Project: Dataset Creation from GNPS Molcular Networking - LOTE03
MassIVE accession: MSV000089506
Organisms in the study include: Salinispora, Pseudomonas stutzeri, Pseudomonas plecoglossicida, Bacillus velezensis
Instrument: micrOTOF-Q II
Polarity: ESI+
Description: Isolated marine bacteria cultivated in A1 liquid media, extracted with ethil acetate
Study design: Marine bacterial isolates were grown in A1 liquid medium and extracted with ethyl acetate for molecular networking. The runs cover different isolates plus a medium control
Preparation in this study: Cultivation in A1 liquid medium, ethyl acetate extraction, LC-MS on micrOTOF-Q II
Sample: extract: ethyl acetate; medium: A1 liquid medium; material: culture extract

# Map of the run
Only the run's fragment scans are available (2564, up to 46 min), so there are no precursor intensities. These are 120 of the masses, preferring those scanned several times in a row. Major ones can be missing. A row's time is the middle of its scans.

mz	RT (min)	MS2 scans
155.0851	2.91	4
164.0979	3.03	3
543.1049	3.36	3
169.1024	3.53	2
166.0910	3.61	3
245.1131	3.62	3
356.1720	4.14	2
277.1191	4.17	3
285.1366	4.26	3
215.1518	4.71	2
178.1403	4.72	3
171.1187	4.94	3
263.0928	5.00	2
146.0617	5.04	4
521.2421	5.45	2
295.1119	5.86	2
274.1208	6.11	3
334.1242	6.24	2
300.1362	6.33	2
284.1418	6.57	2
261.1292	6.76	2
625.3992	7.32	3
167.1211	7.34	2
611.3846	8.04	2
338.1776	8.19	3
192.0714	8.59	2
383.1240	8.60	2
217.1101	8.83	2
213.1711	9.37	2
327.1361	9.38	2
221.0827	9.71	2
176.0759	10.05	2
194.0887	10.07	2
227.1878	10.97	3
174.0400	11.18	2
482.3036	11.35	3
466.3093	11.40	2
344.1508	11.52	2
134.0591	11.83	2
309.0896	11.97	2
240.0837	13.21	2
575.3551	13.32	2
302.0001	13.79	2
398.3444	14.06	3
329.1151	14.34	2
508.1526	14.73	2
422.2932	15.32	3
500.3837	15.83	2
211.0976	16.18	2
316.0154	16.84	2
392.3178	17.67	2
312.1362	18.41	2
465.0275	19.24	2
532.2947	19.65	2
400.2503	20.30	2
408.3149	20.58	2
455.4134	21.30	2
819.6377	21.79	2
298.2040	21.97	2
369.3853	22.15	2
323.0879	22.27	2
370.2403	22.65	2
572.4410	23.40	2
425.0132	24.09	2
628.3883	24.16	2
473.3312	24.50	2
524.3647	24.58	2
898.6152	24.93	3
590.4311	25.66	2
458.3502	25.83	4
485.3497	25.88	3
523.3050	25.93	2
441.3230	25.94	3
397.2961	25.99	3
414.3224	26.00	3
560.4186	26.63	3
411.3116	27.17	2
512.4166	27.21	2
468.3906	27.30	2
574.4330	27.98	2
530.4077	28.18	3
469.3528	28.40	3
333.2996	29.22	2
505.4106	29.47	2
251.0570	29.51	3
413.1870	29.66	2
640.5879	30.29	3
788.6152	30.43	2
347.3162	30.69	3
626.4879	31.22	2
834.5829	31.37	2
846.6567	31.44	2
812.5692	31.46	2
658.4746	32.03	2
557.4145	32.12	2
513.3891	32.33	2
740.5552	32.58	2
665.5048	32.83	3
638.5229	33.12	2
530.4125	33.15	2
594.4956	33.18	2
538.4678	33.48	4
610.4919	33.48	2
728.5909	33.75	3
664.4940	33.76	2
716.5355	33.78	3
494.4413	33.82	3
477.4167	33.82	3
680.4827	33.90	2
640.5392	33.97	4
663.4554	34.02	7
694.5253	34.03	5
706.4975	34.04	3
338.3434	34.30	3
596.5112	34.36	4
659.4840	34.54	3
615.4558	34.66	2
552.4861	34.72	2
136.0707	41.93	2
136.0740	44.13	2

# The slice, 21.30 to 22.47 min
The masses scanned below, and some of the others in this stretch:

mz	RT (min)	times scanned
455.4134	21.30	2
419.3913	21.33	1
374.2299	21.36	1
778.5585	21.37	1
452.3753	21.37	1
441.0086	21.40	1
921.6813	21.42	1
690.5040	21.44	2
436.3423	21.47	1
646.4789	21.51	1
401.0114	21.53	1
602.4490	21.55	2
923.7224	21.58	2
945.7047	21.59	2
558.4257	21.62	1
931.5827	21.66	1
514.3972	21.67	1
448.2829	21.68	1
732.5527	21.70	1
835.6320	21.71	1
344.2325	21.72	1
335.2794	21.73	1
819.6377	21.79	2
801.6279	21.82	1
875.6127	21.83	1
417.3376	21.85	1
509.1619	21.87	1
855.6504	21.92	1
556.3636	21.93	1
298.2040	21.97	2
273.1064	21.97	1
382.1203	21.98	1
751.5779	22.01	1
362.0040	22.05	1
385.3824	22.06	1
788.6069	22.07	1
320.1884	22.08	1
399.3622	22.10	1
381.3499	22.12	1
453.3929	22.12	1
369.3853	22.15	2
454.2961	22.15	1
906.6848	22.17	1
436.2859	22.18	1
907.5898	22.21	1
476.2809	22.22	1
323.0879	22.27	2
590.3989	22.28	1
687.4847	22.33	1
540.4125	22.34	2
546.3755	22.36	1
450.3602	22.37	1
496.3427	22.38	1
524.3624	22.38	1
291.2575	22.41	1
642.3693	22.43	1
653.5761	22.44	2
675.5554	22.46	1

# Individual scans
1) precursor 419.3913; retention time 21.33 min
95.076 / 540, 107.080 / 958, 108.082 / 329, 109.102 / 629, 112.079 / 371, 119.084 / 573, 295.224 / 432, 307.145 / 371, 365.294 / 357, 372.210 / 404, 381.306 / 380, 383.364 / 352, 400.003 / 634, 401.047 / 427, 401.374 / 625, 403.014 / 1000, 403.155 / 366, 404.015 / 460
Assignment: Fragments with one fitting formula: 109.102 C8H13+. No confident formula. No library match.

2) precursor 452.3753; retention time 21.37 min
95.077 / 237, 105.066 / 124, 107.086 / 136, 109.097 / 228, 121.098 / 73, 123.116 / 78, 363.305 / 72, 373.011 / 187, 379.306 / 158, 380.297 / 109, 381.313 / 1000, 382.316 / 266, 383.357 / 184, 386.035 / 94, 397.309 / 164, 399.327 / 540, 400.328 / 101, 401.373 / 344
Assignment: Ion formula probably C27H50NO4+.

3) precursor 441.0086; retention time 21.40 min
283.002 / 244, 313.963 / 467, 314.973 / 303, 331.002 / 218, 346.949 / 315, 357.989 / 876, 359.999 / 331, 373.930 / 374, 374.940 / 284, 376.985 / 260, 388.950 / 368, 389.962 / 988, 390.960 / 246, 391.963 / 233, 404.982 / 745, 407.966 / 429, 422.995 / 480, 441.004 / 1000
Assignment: Losses from the precursor: H2O to 422.995. Formula candidates: C18H13BrF3N2O3+, score 0.32. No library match.

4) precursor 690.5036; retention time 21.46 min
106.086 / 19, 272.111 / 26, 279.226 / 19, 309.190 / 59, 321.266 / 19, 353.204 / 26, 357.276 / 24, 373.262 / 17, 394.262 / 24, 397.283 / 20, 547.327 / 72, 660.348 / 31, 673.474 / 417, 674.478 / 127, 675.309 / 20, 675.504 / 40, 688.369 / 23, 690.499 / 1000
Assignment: Losses from the precursor: NH3 to 673.474. Formula candidates: C39H68N3O7+, score 0.15. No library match.

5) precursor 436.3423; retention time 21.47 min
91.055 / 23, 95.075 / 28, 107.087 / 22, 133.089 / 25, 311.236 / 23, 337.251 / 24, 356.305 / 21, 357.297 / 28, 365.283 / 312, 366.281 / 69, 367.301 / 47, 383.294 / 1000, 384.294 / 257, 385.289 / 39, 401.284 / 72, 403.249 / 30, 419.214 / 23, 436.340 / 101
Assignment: Ion formula probably C26H46NO4+. Estimated probability 0.72.
Peak assignments: 436.340 C26H46NO4+ (precursor); 384.294 C25H38NO2+; 383.294 C26H39O2+ (loss of 2 H2O + NH3); 366.281 C25H36NO+; 365.283 C26H37O+

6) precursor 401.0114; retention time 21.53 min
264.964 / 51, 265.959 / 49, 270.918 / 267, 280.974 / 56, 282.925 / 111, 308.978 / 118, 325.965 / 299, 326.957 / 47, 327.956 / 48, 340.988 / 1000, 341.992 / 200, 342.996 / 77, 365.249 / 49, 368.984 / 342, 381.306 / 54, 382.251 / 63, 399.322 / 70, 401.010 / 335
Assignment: Losses from the precursor: CH4O to 368.984, C2H4O2 to 340.988. Formula candidates: C16H13BrF3N2O2+, score 0.32. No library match.

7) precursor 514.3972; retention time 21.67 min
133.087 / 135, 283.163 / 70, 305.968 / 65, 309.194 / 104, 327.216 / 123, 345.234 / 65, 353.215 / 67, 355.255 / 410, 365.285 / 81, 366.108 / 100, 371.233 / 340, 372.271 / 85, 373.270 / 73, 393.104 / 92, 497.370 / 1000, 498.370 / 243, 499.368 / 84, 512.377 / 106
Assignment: Losses from the precursor: NH3 to 497.370. No confident formula. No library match.

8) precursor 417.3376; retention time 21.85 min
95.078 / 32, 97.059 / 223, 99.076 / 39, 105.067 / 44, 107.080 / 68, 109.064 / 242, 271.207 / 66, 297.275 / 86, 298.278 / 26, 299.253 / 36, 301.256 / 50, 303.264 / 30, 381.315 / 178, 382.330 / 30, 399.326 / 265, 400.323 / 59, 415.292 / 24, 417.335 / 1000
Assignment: Ion formula probably C27H45O3+. Estimated probability 0.89. Likely class: Steroids and steroid derivatives. This scan alone may not settle the call.
Peak assignments: 417.335 C27H45O3+ (precursor); 399.326 C27H43O2+ (loss of H2O); 381.315 C27H41O+ (loss of 2 H2O); 301.256 C21H33O+; 271.207 C19H27O+; 109.064 C7H9O+
Candidates for C27H44O3 [M+H]+, with the chance of each: Secalciferol, C=C1CCC(O)CC1=CC=C1CCCC2(C)C1CCC2C(C)CCC(O)C(C)(C)O 0.20; Tacalcitol, C=C1C(=CC=C2CCCC3(C)C2CCC3C(C)CCC(O)C(C)C)CC(O)CC1O 0.13; CC(CCCC(C)(C)O)C1CCC2C3=CC=C4CC(O)CC(O)C4(C)C3CCC21C 0.07; not listed 0.60

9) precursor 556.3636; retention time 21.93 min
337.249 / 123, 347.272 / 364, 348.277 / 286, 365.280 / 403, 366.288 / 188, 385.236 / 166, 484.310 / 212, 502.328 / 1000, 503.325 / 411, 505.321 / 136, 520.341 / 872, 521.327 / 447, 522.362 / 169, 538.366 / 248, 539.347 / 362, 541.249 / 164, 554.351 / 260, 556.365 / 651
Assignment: Losses from the precursor: H2O + NH3 to 521.327, 2 H2O to 520.341, 3 H2O to 502.328. Formula candidates: C33H50NO6+, score 0.18. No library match.

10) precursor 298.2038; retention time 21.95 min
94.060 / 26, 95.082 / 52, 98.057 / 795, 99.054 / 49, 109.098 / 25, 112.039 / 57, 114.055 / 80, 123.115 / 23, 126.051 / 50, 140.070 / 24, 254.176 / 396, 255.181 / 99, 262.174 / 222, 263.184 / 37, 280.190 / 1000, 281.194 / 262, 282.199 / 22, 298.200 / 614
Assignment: [M+H]+ of C16H27NO4; best candidate, uncertain: penicillenol A2, CCCCCCC(C)C(O)=C1C(=O)C(C(C)O)N(C)C1=O. Estimated probability 0.53.
Peak assignments: 280.190 C16H26NO3+ (loss of H2O); 254.176 C14H24NO3+ (loss of C2H4O); 114.055 C5H8NO2+; 112.039 C5H6NO2+
Candidates for C16H27NO4 [M+H]+, with the chance of each: penicillenol A2, CCCCCCC(C)C(O)=C1C(=O)C(C(C)O)N(C)C1=O 0.53; not listed 0.47

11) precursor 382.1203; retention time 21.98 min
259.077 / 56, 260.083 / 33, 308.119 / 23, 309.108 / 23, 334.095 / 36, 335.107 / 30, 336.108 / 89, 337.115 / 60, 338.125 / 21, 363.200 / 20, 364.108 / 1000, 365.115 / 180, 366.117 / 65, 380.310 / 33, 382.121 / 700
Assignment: C23H16N3O3+; most likely C23H15N3O3 as [M+H]+. No structure assigned. Estimated probability 0.87.
Peak assignments: 382.121 C23H16N3O3+ (precursor); 364.108 C23H14N3O2+ (loss of H2O); 259.077 C18H11O2+

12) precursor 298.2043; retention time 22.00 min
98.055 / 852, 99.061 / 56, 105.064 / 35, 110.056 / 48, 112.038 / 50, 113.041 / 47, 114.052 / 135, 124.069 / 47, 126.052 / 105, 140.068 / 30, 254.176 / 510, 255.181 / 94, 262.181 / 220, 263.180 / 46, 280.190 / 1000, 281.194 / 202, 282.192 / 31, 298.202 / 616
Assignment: [M+H]+ of C16H27NO4; best candidate, uncertain: penicillenol A2, CCCCCCC(C)C(O)=C1C(=O)C(C(C)O)N(C)C1=O. Estimated probability 0.52.
Peak assignments: 298.202 C16H28NO4+ (precursor); 280.190 C16H26NO3+ (loss of H2O); 262.181 C16H24NO2+ (loss of 2 H2O); 254.176 C14H24NO3+ (loss of C2H4O); 112.038 C5H6NO2+
Candidates for C16H27NO4 [M+H]+, with the chance of each: penicillenol A2, CCCCCCC(C)C(O)=C1C(=O)C(C(C)O)N(C)C1=O 0.52; not listed 0.48

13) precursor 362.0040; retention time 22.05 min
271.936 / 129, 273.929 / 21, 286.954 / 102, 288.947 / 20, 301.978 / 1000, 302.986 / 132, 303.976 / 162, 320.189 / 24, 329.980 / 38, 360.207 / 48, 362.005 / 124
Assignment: Likely inorganic or metal-containing ion. Estimated probability 0.80.

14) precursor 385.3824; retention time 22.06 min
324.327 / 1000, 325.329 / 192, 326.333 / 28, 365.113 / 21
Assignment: C23H49N2O2+; most likely C23H48N2O2 as [M+H]+. No structure assigned. Estimated probability 0.72.
Peak assignments: 324.327 C21H42NO+ (loss of C2H7NO)
Candidates for C23H48N2O2 [M+H]+, with the chance of each: N,N-dimethyl-3-(octadecanoylamino)propan-1-amine oxide, CCCCCCCCCCCCCCCCCC(=O)NCCC[N+](C)(C)[O-] 0.49; not listed 0.51

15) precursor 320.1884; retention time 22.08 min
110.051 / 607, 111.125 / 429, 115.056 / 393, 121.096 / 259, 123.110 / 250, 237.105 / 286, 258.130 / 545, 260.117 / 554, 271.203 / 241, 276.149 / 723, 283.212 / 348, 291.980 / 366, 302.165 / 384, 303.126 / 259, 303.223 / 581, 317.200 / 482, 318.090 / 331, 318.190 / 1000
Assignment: Fragments with one fitting formula: 121.096 C4H13N2O2+. No confident formula. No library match.

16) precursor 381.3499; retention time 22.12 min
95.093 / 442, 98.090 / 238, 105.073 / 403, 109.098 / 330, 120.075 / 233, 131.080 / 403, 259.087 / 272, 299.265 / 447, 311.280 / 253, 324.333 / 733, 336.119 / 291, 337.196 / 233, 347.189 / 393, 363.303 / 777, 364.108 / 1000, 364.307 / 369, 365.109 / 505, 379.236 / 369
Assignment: Fragments with one fitting formula: 131.080 C5H11N2O2+. No confident formula. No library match.

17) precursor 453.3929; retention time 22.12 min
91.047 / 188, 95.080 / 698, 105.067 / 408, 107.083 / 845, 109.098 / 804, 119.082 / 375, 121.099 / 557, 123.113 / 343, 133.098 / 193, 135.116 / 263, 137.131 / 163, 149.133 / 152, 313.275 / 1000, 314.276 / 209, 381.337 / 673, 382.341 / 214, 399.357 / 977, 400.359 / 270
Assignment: Losses from the precursor: 3 H2O to 399.357. Fragments with one fitting formula: 149.133 C11H17+. No confident formula. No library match.

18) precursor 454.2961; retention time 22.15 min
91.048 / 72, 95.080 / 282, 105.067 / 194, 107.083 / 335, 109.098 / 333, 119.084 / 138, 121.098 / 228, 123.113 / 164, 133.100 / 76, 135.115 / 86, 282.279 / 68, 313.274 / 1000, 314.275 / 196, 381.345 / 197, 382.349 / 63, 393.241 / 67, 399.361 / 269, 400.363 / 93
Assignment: [M+H]+ of LPE 16:0, C21H44NO7P (rule-based lipid annotation).
Peak assignments: 393.241 C19H38O6P+ (loss of C2H7NO); 313.274 C19H37O3+; 282.279 C18H36NO+; 133.100 C10H13+

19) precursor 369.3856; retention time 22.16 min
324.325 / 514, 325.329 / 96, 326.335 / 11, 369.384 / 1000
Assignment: Likely Stearamidopropyl dimethylamine, CCCCCCCCCCCCCCCCCC(=O)NCCCN(C)C or a close isomer (C23H48N2O, [M+H]+). Estimated probability 0.80. Likely class: Fatty Acyls.
Peak assignments: 369.384 C23H49N2O+ (precursor); 324.325 C21H42NO+ (loss of C2H7N)

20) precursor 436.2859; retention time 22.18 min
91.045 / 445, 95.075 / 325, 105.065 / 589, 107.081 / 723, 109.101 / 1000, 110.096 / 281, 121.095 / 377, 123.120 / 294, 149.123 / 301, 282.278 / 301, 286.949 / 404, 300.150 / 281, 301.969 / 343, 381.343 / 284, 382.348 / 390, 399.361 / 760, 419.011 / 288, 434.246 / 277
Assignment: Ion formula probably C21H43NO6P+. Another ion of the same compound would help confirm this. Much of the strong signal is not assigned to this ion.

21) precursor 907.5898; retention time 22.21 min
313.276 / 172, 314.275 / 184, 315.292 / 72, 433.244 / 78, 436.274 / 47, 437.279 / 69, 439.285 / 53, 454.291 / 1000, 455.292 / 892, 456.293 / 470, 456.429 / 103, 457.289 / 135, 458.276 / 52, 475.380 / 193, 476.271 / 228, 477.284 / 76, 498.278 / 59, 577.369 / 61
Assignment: Appears at about the same time as scan 18, and together they fit one molecule, C21H44NO7P, as [M+H]+ there and [2M+H]+ here. That would make the ion C42H89N2O14P2+.

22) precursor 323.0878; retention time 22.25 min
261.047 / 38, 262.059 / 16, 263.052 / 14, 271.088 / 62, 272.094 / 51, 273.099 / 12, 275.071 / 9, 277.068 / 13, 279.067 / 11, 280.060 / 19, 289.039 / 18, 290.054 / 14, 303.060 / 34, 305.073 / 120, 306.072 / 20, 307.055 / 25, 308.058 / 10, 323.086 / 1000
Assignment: C18H15N2O2S+; most likely C18H14N2O2S as [M+H]+. No structure assigned. Estimated probability 0.87.
Peak assignments: 323.086 C18H15N2O2S+ (precursor); 307.055 C17H11N2O2S+ (loss of CH4); 305.073 C18H13N2OS+ (loss of H2O); 263.052 C17H11OS+ (loss of CH4N2O); 261.047 C16H9N2S+ (loss of C2H6O2)

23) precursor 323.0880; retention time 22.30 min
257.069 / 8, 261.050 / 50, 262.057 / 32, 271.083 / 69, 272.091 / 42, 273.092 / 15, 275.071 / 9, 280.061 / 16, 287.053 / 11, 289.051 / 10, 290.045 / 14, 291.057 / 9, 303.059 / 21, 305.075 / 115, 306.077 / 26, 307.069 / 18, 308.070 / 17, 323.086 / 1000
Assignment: Losses from the precursor: H2O to 305.075. Formula candidates: C14H15N2O7+, score 0.74; C12H16N2NaO7+, score 0.24. Top candidate: [M+H]+ of C14H14N2O7. Under C14H15N2O7+: fragment formulas: 305.075 C14H13N2O6+, 261.050 C12H9N2O5+. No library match.

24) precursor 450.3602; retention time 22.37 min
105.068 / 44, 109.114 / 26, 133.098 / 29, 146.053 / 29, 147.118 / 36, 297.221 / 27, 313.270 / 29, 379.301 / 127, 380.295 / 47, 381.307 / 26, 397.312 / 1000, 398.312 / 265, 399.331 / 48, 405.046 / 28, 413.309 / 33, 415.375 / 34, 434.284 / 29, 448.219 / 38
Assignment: Ion formula probably C27H48NO4+. Estimated probability 0.80. Likely class: Steroids and steroid derivatives.
Peak assignments: 397.312 C27H41O2+ (loss of 2 H2O + NH3); 380.295 C26H38NO+; 379.301 C27H39O+
Candidates for C27H44O4 [M+NH4]+, with the chance of each: 3beta,7alpha-Dihydroxy-5-cholestenoate, CC(CCCC(C)C1CCC2C3C(O)C=C4CC(O)CCC4(C)C3CCC12C)C(=O)O 0.05; 3alpha,12alpha-Dihydroxy-5beta-cholest-24-en-26-oic acid, CC(=CCCC(C)C1CCC2C3CCC4CC(O)CCC4(C)C3CC(O)C12C)C(=O)O 0.03; C=CCC1C(O)C2C3CCC(C(C)CCC(=O)O)C3(C)CCC2C2(C)CCC(O)CC12 0.03; 3alpha,7beta-dihydroxy-5beta-cholest-24-en-26-oic acid, CC(=CCCC(C)C1CCC2C3C(O)CC4CC(O)CCC4(C)C3CCC12C)C(=O)O 0.03; not listed 0.86

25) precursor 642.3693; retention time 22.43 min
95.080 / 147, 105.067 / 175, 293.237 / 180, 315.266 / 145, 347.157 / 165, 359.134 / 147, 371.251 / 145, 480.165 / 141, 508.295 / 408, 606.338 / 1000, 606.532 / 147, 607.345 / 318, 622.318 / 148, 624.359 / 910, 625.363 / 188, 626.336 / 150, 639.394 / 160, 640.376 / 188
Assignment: Losses from the precursor: H2O to 624.359. Formula candidates: C36H52NO9+, score 0.48. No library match.

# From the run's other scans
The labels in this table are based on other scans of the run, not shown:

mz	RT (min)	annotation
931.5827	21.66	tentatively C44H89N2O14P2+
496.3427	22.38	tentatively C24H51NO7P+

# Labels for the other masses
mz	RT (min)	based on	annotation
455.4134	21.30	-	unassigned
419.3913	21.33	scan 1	unassigned
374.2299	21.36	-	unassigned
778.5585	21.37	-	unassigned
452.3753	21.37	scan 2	tentatively C27H50NO4+
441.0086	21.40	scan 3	unassigned
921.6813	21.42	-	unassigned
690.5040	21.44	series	likely a PEG-type polymer or detergent, one of a series with steps of C2H4O
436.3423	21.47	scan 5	tentatively C26H46NO4+
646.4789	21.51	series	likely a PEG-type polymer or detergent, one of a series with steps of C2H4O
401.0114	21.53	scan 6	unassigned
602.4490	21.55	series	likely a PEG-type polymer or detergent, one of a series with steps of C2H4O
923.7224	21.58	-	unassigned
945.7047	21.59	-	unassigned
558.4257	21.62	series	likely a PEG-type polymer or detergent, one of a series with steps of C2H4O
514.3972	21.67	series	likely a PEG-type polymer or detergent, one of a series with steps of C2H4O
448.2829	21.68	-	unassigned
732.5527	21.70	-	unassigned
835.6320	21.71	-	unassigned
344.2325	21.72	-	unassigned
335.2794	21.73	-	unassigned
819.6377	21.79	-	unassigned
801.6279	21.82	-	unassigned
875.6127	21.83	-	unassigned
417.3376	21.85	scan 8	tentatively C27H45O3+
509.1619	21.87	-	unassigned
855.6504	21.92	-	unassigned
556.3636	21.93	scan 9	unassigned
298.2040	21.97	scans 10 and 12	tentatively penicillenol A2, C16H27NO4 [M+H]+
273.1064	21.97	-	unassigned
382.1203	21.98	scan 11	probably C23H15N3O3 [M+H]+
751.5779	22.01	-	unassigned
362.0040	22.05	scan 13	probably an inorganic or metal-containing ion
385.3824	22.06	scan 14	probably C23H48N2O2 [M+H]+
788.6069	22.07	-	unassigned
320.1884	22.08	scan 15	unassigned
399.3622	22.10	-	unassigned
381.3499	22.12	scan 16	unassigned
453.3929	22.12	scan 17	unassigned
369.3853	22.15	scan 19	likely Stearamidopropyl dimethylamine or an isomer, C23H48N2O [M+H]+, usually a lab contaminant
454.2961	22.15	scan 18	LPE 16:0, C21H44NO7P [M+H]+
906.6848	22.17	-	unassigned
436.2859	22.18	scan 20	tentatively C21H43NO6P+ (the spectrum may be mixed)
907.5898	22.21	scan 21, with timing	probably [2M+H]+ of the molecule that gives 454.2961 (LPE 16:0)
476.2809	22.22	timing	probably [M+Na]+ of the molecule that gives 454.2961 (LPE 16:0)
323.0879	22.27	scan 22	probably C18H14N2O2S [M+H]+
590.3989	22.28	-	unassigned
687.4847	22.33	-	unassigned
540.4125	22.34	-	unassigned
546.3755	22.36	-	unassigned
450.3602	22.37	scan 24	tentatively C27H48NO4+
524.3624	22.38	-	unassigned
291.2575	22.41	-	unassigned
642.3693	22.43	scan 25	unassigned
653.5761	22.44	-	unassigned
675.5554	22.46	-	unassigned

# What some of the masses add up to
- At 22.15 min, 3 masses probably come from one molecule, LPE 16:0 (C21H44NO7P): 454.2961 [M+H]+, 476.2809 [M+Na]+ and 907.5898 [2M+H]+.